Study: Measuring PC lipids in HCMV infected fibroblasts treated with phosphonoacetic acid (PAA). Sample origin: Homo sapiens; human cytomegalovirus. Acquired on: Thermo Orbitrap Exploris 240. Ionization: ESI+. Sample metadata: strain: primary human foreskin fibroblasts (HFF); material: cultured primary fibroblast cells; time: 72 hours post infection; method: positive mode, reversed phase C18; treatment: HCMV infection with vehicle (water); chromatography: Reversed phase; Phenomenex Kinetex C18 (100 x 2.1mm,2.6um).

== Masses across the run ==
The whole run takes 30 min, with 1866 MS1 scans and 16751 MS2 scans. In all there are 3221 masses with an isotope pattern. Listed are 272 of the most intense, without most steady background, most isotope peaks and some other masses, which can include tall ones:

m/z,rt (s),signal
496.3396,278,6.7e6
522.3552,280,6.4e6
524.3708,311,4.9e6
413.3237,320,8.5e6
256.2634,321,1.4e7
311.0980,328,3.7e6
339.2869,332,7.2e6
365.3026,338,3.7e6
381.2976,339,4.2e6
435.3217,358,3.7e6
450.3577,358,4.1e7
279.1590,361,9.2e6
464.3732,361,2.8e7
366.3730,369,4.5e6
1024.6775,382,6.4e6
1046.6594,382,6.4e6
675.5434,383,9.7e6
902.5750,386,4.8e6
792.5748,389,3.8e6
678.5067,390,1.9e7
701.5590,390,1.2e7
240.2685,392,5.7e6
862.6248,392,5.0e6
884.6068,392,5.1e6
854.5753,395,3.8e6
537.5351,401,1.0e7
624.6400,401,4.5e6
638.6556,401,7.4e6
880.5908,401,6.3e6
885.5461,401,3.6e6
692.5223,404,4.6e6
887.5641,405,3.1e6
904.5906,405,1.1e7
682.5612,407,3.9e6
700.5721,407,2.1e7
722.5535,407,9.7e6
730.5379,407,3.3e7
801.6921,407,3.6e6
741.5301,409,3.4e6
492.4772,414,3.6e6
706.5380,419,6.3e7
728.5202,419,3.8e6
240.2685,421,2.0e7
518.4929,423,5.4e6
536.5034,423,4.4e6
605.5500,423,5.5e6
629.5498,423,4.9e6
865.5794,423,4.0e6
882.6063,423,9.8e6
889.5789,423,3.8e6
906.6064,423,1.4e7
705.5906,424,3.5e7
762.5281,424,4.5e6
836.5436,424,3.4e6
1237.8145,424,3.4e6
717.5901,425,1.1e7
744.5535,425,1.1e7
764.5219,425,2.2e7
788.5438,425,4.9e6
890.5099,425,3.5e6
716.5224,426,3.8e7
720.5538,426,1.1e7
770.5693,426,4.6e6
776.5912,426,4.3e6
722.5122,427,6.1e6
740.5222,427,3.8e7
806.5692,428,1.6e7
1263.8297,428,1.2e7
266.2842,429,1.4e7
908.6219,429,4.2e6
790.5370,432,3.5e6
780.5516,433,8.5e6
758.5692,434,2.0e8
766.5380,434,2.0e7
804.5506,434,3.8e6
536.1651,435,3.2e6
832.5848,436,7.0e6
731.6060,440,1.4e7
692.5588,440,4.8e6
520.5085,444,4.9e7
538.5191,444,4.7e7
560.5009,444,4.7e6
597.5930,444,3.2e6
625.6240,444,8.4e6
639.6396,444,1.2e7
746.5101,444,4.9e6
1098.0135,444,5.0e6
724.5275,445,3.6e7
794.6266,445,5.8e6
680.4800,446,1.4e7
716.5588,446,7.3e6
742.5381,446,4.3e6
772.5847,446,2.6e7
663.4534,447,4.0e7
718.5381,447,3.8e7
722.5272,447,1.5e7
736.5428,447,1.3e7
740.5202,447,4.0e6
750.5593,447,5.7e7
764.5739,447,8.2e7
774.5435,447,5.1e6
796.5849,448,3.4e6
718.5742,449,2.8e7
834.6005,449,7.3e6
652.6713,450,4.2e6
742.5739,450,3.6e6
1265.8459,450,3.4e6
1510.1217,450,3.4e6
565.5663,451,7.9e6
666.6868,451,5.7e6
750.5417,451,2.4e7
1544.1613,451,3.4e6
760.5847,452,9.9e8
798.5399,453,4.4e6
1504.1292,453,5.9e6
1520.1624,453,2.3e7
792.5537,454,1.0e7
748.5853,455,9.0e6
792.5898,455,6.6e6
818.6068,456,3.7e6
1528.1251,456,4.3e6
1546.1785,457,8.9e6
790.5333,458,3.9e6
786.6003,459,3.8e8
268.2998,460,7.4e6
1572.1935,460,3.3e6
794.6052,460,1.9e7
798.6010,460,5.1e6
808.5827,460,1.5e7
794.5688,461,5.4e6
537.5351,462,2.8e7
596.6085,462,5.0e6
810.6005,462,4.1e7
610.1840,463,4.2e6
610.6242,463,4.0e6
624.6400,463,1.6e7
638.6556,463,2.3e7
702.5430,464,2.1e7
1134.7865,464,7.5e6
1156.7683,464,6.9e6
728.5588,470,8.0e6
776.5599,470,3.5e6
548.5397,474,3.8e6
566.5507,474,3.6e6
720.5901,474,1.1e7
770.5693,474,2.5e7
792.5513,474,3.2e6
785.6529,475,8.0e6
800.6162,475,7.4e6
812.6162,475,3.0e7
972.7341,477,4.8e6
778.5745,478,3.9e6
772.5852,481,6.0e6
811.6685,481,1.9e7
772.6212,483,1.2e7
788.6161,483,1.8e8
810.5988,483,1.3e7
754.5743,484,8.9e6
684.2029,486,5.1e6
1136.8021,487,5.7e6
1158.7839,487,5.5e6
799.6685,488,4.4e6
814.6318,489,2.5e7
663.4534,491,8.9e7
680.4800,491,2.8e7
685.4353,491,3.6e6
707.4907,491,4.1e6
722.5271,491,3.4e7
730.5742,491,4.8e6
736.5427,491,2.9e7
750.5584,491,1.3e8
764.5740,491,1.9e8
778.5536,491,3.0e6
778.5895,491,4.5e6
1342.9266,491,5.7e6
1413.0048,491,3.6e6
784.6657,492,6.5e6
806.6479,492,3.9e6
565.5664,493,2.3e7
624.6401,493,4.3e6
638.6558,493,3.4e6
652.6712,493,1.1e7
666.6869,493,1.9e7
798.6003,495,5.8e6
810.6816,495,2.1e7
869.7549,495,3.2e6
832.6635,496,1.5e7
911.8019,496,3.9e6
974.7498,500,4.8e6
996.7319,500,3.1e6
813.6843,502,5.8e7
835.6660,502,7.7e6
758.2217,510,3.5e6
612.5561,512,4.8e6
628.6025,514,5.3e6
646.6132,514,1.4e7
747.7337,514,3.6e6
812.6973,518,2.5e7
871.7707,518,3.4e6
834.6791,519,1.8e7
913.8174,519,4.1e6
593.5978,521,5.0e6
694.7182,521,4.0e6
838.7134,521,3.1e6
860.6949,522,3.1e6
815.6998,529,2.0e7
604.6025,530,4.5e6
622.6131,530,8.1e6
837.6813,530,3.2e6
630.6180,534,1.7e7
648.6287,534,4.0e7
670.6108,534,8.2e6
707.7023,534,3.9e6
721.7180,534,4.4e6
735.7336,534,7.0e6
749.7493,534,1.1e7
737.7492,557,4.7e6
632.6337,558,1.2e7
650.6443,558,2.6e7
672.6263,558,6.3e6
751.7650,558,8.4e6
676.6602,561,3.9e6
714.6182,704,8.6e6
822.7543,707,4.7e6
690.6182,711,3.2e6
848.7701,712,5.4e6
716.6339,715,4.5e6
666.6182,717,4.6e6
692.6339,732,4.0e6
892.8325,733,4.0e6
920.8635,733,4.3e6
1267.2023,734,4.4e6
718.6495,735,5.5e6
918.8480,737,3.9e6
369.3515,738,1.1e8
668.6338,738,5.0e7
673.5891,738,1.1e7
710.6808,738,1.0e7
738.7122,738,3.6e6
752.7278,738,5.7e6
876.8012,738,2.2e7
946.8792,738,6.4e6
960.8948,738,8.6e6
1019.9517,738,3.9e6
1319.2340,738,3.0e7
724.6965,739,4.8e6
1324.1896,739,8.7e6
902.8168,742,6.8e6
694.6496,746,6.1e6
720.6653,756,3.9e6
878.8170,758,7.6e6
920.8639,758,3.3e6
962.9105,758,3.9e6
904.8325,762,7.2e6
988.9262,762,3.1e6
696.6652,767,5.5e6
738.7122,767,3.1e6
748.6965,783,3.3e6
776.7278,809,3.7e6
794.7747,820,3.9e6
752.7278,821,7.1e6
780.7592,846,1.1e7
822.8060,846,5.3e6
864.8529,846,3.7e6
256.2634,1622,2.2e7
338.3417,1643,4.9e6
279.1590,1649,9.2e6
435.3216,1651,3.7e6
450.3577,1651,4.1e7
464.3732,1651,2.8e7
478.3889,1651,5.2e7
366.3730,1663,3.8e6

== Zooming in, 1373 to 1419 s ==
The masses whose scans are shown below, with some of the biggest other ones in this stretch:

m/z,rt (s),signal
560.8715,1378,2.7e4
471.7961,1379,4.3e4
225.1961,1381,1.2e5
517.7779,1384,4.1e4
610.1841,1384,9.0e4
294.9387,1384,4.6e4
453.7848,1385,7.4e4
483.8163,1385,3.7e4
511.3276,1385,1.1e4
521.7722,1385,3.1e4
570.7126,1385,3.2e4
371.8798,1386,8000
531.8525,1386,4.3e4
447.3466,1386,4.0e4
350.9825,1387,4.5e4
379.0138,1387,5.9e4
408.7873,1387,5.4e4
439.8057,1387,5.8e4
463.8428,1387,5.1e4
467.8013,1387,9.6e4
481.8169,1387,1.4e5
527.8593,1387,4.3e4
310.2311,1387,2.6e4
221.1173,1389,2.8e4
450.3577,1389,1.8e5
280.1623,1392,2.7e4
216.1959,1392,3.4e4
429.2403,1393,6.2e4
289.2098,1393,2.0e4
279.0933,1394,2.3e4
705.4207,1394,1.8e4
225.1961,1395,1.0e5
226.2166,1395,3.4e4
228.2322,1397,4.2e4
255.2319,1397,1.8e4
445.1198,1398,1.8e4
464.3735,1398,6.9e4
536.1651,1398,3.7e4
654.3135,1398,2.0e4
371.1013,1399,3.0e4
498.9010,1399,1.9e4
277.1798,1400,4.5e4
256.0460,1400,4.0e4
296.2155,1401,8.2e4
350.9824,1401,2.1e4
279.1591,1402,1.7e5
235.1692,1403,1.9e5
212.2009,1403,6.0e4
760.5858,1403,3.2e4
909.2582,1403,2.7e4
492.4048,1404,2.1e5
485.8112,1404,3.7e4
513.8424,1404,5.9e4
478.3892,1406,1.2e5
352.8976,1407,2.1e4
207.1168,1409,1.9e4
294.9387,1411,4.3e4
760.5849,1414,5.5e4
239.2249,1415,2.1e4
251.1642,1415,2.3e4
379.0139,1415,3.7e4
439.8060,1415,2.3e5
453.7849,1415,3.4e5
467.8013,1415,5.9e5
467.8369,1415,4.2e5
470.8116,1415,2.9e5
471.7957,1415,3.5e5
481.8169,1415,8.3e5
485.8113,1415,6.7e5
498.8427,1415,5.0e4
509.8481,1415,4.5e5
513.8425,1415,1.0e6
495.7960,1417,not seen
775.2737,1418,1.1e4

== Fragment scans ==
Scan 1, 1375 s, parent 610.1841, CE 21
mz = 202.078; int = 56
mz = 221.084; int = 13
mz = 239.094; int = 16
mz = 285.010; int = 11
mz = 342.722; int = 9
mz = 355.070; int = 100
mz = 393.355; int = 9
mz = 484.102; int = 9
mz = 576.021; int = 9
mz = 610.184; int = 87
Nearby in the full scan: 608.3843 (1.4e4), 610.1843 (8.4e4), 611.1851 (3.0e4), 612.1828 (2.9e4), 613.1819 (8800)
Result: Reads as siloxane background ion. (p = 0.95)

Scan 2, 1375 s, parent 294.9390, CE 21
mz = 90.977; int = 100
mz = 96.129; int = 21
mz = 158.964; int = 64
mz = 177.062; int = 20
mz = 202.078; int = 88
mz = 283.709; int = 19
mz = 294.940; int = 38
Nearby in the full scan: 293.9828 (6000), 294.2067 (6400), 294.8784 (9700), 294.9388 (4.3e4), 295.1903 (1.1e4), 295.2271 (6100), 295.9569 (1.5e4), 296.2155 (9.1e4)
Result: Reads as salt cluster ion. (p = 0.95)

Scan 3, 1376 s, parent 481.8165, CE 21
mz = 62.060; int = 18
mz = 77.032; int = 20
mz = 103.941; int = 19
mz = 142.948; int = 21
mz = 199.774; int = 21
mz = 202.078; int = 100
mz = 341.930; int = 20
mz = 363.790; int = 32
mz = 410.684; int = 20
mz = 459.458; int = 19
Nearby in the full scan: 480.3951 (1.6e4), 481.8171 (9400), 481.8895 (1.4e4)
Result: Reads as inorganic or metal-containing ion. This scan alone may not settle the call. (p = 0.78) The spectrum may be mixed.

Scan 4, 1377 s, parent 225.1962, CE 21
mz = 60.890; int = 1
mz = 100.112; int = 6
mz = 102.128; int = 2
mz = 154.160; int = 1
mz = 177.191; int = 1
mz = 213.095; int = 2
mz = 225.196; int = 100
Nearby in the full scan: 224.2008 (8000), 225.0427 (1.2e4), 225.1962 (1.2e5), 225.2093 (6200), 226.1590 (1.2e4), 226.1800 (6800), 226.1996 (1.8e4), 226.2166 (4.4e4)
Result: [M+H]+ of C13H24N2O; best candidate, uncertain: Dicyclohexylurea, O=C(NC1CCCCC1)NC1CCCCC1. (p = 0.51).
Structure candidates for C13H24N2O [M+H]+, most likely first: 51% Dicyclohexylurea, O=C(NC1CCCCC1)NC1CCCCC1; 49% other
Annotated peaks: 100.112 C6H14N+; 102.128 C6H16N+; 154.160 C10H20N+ (loss of C3H5NO); 225.196 C13H25N2O+ precursor

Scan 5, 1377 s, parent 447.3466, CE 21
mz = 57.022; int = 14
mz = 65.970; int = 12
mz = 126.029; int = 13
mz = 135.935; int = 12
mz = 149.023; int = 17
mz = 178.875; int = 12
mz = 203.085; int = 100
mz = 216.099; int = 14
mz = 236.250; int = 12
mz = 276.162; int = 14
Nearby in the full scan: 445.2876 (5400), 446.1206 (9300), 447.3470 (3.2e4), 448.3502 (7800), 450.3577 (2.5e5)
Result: Ion formula probably C28H47O4+.

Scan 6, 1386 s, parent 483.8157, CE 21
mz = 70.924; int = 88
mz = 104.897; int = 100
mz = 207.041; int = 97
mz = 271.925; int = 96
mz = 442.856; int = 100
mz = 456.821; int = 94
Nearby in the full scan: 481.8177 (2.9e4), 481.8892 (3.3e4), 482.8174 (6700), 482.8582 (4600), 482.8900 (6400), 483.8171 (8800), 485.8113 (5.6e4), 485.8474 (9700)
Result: Reads as inorganic or metal-containing ion. (p = 0.65)

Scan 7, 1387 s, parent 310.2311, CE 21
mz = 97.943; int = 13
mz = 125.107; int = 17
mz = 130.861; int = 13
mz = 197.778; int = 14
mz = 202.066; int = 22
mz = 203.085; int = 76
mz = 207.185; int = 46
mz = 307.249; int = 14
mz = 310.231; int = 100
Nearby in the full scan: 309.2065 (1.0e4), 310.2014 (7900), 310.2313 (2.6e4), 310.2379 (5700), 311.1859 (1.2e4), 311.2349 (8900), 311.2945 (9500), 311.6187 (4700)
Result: Ion formula probably C17H32N3S+. This scan alone may not settle the call.

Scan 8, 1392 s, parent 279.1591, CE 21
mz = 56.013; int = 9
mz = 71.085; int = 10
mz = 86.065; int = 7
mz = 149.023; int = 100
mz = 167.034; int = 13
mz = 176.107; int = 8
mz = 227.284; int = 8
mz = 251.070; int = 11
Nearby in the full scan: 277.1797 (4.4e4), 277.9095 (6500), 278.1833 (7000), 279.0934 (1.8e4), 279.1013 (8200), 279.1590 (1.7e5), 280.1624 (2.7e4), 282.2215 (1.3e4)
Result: [M+H]+ of C16H22O4; best candidate, uncertain: MEHP, CCCCC(CC)COC(=O)c1ccccc1C(=O)O. (p = 0.64). Class: Benzene and substituted derivatives.
Structure candidates for C16H22O4 [M+H]+, most likely first: 64% MEHP, CCCCC(CC)COC(=O)c1ccccc1C(=O)O; 4% Octyl hydrogen phthalate, CCCCCCCCOC(=O)c1ccccc1C(=O)O; 32% other
Annotated peaks: 71.085 C5H11+; 149.023 C8H5O3+; 167.034 C8H7O4+

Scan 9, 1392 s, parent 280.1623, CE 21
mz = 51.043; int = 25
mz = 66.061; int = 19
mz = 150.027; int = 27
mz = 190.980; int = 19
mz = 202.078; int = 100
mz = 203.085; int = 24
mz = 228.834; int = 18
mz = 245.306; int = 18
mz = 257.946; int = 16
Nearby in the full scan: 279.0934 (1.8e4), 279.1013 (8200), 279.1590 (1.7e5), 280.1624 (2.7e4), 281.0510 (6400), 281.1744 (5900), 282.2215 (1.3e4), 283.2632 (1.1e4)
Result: Ion formula C16H23O4+; adduct and structure open. What was isolated is the M+1 isotope of that ion.

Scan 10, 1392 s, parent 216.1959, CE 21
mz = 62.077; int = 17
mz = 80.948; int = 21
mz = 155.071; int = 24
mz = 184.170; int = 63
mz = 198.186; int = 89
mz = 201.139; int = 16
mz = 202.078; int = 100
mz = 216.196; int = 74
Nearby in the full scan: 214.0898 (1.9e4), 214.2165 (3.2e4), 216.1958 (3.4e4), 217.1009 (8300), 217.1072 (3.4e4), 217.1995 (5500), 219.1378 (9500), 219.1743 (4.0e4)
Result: Ion formula C12H26NO2+; adduct and structure open.

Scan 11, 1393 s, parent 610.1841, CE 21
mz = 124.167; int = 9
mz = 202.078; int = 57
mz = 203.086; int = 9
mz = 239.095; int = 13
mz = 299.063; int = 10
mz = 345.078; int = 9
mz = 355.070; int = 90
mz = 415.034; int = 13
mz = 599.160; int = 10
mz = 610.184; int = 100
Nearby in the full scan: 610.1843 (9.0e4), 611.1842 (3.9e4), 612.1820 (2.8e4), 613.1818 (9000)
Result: Reads as siloxane background ion. (p = 0.95)

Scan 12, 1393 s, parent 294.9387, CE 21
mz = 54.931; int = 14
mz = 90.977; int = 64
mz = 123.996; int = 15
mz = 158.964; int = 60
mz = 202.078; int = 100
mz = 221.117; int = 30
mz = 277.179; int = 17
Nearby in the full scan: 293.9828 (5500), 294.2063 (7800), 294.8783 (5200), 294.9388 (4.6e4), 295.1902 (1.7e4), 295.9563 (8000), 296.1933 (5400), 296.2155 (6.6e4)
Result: Reads as salt cluster ion. (p = 0.95)

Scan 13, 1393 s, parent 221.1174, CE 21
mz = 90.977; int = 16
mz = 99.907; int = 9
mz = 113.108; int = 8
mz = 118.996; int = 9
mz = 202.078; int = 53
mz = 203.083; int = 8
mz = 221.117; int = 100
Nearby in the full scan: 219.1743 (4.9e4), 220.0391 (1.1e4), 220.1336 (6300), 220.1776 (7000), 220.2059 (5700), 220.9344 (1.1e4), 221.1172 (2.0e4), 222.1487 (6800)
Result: Ion formula probably C13H17O3+. This scan alone may not settle the call.

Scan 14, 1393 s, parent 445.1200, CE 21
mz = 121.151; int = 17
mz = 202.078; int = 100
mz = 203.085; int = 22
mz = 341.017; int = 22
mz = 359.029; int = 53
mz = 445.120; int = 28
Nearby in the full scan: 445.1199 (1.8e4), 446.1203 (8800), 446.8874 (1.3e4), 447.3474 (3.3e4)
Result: Reads as siloxane background ion. (p = 0.95)

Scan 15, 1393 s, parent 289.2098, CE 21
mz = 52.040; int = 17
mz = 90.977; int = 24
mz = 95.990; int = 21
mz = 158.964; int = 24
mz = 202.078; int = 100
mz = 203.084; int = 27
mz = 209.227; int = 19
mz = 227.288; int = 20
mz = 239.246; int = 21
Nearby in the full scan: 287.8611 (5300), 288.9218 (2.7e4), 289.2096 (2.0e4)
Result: Reads as inorganic or metal-containing ion. This scan alone may not settle the call. (p = 0.78) The spectrum may be mixed.

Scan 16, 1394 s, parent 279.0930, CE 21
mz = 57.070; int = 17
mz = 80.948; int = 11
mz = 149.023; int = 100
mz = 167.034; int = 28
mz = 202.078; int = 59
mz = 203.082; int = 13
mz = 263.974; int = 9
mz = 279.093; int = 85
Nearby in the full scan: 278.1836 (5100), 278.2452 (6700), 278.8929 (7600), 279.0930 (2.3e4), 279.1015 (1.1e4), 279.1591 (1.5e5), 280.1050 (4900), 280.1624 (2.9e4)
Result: Ion formula probably C18H16OP+. This spectrum alone may not be enough to confirm it. The spectrum may be mixed.

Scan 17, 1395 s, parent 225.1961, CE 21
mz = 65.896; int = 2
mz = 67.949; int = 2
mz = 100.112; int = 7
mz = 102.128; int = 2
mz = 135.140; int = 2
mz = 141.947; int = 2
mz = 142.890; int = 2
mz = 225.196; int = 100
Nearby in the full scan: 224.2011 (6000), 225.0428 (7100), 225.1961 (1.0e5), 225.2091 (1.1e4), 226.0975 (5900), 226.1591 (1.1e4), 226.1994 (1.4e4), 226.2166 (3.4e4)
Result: [M+H]+ of C13H24N2O; best candidate, uncertain: Dicyclohexylurea, O=C(NC1CCCCC1)NC1CCCCC1. (p = 0.52).
Structure candidates for C13H24N2O [M+H]+, most likely first: 52% Dicyclohexylurea, O=C(NC1CCCCC1)NC1CCCCC1; 48% other
Annotated peaks: 100.112 C6H14N+; 102.128 C6H16N+; 225.196 C13H25N2O+ precursor

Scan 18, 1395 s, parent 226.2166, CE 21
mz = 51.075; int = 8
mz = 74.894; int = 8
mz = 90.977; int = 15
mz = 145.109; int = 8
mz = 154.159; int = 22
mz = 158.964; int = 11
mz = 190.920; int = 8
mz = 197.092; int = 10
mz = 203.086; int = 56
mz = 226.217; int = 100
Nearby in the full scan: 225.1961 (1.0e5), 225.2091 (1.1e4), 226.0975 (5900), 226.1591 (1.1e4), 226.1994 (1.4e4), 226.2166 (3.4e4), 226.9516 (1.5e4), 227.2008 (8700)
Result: Ion formula probably C14H28NO+. This scan alone may not settle the call.

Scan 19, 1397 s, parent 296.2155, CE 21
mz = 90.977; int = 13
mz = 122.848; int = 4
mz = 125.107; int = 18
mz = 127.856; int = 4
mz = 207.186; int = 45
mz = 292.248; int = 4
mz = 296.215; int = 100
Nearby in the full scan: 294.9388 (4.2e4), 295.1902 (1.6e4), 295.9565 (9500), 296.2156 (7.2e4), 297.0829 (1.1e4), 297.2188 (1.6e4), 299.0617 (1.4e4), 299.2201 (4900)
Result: Candidate ion formulas, none certain: C16H30N3S+, score 0.42.

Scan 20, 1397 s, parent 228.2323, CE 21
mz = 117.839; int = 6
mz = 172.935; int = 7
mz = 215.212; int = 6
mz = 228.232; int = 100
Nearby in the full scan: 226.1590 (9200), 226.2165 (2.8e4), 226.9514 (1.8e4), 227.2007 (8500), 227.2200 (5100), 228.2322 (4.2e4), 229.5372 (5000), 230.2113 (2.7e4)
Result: Ion formula probably C14H30NO+. This scan alone may not settle the call.

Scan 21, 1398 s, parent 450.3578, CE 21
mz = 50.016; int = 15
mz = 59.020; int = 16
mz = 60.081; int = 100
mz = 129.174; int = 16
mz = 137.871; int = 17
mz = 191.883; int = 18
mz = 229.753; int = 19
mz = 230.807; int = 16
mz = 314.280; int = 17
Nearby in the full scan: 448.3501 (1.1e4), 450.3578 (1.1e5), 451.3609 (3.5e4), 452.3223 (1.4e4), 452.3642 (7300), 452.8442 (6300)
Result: Ion formula probably C27H48NO4+.

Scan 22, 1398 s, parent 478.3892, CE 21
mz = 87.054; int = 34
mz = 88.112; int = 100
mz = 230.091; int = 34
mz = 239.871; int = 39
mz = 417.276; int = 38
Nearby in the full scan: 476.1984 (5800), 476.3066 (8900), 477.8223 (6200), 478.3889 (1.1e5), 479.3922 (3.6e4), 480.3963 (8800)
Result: Ion formula probably C29H52NO4+. Much of the strong signal is not assigned to this ion.

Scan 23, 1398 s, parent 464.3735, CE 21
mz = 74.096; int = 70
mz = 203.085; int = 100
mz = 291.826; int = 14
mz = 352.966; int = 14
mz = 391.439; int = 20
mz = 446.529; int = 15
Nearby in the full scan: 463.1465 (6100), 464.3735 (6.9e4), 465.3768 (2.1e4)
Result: Ion formula probably C28H50NO4+.

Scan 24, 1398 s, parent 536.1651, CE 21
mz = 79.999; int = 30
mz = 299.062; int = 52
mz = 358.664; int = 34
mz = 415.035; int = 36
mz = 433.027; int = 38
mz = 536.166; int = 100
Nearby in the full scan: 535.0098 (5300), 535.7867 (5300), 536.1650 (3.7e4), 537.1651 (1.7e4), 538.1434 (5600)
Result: Reads as siloxane background ion. This scan alone may not settle the call. (p = 0.93)

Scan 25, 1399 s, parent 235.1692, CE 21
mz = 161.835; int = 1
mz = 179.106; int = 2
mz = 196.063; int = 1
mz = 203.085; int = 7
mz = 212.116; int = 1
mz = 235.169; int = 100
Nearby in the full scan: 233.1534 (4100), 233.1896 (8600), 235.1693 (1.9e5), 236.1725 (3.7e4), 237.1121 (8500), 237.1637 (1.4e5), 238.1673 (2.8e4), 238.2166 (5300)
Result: Ion formula probably C15H23O2+.

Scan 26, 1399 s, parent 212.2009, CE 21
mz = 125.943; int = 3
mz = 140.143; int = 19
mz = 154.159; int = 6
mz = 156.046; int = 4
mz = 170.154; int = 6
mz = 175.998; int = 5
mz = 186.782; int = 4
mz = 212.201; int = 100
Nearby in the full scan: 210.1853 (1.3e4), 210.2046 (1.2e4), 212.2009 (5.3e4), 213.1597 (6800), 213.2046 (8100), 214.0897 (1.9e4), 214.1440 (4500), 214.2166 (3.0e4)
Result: C13H26NO+; most likely C13H25NO as [M+H]+. No structure assigned. (p = 0.76).
Annotated peaks: 140.143 C9H18N+ (loss of C4H8O); 154.159 C10H20N+ (loss of C3H6O); 170.154 C10H20NO+ (loss of C3H6); 212.201 C13H26NO+ precursor

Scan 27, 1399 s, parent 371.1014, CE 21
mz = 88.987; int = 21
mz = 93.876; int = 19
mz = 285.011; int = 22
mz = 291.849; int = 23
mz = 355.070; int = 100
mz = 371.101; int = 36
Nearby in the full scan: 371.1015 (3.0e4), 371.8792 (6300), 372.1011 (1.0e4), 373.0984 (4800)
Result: Reads as siloxane background ion. This scan alone may not settle the call. (p = 0.93)

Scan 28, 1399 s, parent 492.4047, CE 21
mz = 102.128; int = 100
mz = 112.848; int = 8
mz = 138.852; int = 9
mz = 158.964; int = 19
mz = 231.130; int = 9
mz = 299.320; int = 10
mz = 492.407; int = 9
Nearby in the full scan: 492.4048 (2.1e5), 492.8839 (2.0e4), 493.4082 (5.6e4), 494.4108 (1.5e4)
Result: [M+H]+ of C30H53NO4; a weak lead is CCCCCCNC(=O)CCC(C)C1CCC2C3C(O)CC4CC(O)CCC4(C)C3CC(O)C12C or something close to it. This scan alone may not settle the call. (p = 0.67).
Structure candidates for C30H53NO4 [M+H]+, most likely first: 36% CCCCCCNC(=O)CCC(C)C1CCC2C3C(O)CC4CC(O)CCC4(C)C3CC(O)C12C; 5% CCCCCCNC(=O)CCC(C)C1CCC2C3C(O)C(O)C4CC(O)CCC4(C)C3CCC12C (in silico); 59% other
Annotated peaks: 102.128 C6H16N+; 492.407 C30H54NO4+ precursor

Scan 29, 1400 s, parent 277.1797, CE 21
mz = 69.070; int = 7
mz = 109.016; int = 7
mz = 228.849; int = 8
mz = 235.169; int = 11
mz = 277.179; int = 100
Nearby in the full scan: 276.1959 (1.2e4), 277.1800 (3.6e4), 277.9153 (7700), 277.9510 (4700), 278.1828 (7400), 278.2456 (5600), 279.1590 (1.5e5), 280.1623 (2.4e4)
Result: C17H25O3+; most likely C17H24O3 as [M+H]+. No structure assigned. (p = 0.71).
Annotated peaks: 69.070 C5H9+; 235.169 C15H23O2+ (loss of C2H2O); 277.179 C17H25O3+ precursor

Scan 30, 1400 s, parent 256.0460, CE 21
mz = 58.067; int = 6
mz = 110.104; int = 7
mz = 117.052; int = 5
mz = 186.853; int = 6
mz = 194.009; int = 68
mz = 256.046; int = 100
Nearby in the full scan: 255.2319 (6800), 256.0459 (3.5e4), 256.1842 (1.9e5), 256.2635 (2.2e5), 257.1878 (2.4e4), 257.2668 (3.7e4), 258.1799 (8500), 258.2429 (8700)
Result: Candidate ion formulas, none certain: C11H14NO2S2+, score 0.19. The spectrum may be mixed.

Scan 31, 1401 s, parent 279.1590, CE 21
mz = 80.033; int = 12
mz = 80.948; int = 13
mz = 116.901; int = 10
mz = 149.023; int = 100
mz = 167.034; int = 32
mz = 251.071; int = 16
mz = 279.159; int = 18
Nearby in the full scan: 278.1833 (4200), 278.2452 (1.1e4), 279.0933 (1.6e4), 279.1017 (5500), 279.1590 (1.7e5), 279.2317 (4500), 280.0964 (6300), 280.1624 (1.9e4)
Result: [M+H]+ of C16H22O4; best candidate, uncertain: MEHP, CCCCC(CC)COC(=O)c1ccccc1C(=O)O. (p = 0.64). Class: Benzene and substituted derivatives.
Structure candidates for C16H22O4 [M+H]+, most likely first: 64% MEHP, CCCCC(CC)COC(=O)c1ccccc1C(=O)O; 4% Octyl hydrogen phthalate, CCCCCCCCOC(=O)c1ccccc1C(=O)O; 32% other
Annotated peaks: 149.023 C8H5O3+; 167.034 C8H7O4+; 279.159 C16H23O4+ precursor

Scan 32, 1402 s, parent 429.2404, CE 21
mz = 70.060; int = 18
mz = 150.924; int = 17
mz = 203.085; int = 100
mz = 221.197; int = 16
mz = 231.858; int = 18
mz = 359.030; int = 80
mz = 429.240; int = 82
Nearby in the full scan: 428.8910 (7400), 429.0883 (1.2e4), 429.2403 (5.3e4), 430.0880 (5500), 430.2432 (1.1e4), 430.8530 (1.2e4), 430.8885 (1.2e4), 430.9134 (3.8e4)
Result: Reads as siloxane background ion. This scan alone may not settle the call. (p = 0.93)

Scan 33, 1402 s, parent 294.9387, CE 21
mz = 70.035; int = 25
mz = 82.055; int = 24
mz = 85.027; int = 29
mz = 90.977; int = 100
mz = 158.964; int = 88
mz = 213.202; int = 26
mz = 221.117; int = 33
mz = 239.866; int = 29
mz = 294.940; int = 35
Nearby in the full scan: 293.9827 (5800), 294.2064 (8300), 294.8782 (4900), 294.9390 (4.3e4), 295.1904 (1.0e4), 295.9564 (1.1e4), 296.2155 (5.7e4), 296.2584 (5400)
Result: Reads as salt cluster ion. (p = 0.80)

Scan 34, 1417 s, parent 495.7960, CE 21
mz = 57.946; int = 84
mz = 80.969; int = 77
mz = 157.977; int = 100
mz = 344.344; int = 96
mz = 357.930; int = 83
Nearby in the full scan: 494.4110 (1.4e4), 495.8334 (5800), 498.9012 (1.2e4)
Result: Reads as inorganic or metal-containing ion. (p = 0.65)

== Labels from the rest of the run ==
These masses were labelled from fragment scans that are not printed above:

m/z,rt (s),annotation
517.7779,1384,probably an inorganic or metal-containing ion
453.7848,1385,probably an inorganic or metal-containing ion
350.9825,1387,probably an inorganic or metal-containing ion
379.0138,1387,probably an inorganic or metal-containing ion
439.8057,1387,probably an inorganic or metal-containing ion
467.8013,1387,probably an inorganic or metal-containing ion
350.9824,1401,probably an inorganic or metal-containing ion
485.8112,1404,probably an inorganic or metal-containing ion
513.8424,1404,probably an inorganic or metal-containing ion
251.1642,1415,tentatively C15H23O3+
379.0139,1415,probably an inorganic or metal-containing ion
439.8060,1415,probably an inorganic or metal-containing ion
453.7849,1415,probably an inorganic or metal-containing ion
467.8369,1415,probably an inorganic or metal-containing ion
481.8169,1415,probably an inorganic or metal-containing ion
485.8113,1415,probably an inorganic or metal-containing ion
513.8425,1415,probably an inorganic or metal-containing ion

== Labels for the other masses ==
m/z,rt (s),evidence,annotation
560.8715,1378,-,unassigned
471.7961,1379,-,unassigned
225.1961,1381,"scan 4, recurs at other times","tentatively Dicyclohexylurea, C13H24N2O [M+H]+, usually a lab contaminant (perhaps background, or a peak's tail)"
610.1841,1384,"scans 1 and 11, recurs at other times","probably a siloxane background ion (perhaps background, or a peak's tail)"
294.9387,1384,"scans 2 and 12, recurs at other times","probably a salt cluster ion (perhaps background, or a peak's tail)"
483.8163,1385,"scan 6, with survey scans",probably an isotope peak of 481.8169
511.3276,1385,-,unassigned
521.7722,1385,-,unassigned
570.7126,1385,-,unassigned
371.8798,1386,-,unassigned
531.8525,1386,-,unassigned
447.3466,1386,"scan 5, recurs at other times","tentatively C28H47O4+ (perhaps background, or a peak's tail)"
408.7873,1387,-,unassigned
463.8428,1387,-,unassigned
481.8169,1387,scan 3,probably an inorganic or metal-containing ion
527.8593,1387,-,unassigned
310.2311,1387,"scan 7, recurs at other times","tentatively C17H32N3S+ (perhaps background, or a peak's tail)"
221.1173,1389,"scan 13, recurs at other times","tentatively C13H17O3+ (perhaps background, or a peak's tail)"
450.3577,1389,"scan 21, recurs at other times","tentatively C27H48NO4+ (perhaps background, or a peak's tail)"
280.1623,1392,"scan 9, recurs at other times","perhaps an isotope peak of C16H23O4+ (perhaps background, or a peak's tail)"
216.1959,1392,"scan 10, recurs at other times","probably C12H26NO2+ (perhaps background, or a peak's tail)"
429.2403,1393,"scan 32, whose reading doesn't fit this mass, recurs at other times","unassigned (perhaps background, or a peak's tail)"
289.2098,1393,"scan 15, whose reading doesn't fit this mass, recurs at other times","unassigned (perhaps background, or a peak's tail)"
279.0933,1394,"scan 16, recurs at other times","tentatively C18H16OP+ (the spectrum may be mixed) (perhaps background, or a peak's tail)"
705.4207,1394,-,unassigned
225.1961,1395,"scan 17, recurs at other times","tentatively Dicyclohexylurea, C13H24N2O [M+H]+, usually a lab contaminant (perhaps background, or a peak's tail)"
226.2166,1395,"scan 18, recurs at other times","tentatively C14H28NO+ (perhaps background, or a peak's tail)"
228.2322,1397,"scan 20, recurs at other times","tentatively C14H30NO+ (perhaps background, or a peak's tail)"
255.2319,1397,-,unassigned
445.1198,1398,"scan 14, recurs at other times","probably a siloxane background ion (perhaps background, or a peak's tail)"
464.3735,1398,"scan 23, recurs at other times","tentatively C28H50NO4+ (perhaps background, or a peak's tail)"
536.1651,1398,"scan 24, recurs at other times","probably a siloxane background ion (perhaps background, or a peak's tail)"
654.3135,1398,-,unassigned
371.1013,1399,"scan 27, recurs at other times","probably a siloxane background ion (perhaps background, or a peak's tail)"
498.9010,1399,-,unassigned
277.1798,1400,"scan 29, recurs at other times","probably C17H24O3 [M+H]+ (perhaps background, or a peak's tail)"
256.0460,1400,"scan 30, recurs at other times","unassigned (perhaps background, or a peak's tail)"
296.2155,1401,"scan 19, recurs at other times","unassigned (perhaps background, or a peak's tail)"
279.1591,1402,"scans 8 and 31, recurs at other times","tentatively MEHP, C16H22O4 [M+H]+, usually a lab contaminant (perhaps background, or a peak's tail)"
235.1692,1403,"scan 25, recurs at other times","tentatively C15H23O2+ (perhaps background, or a peak's tail)"
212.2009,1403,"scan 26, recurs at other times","probably C13H25NO [M+H]+ (perhaps background, or a peak's tail)"
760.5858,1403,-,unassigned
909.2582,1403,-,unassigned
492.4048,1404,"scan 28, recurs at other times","tentatively CCCCCCNC(=O)CCC(C)C1CCC2C3C(O)CC4CC(O)CCC4(C)C3CC(O)C12C or an isomer, C30H53NO4 [M+H]+ (perhaps background, or a peak's tail)"
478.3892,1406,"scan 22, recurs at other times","tentatively C29H52NO4+ (the spectrum may be mixed) (perhaps background, or a peak's tail)"
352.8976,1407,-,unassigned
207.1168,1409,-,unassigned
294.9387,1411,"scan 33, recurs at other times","probably a salt cluster ion (perhaps background, or a peak's tail)"
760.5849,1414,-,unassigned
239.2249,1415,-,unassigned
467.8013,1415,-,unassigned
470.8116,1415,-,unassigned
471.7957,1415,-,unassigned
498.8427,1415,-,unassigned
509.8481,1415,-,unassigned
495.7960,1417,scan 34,"probably an inorganic or metal-containing ion (not in the survey scan, so doubtful)"
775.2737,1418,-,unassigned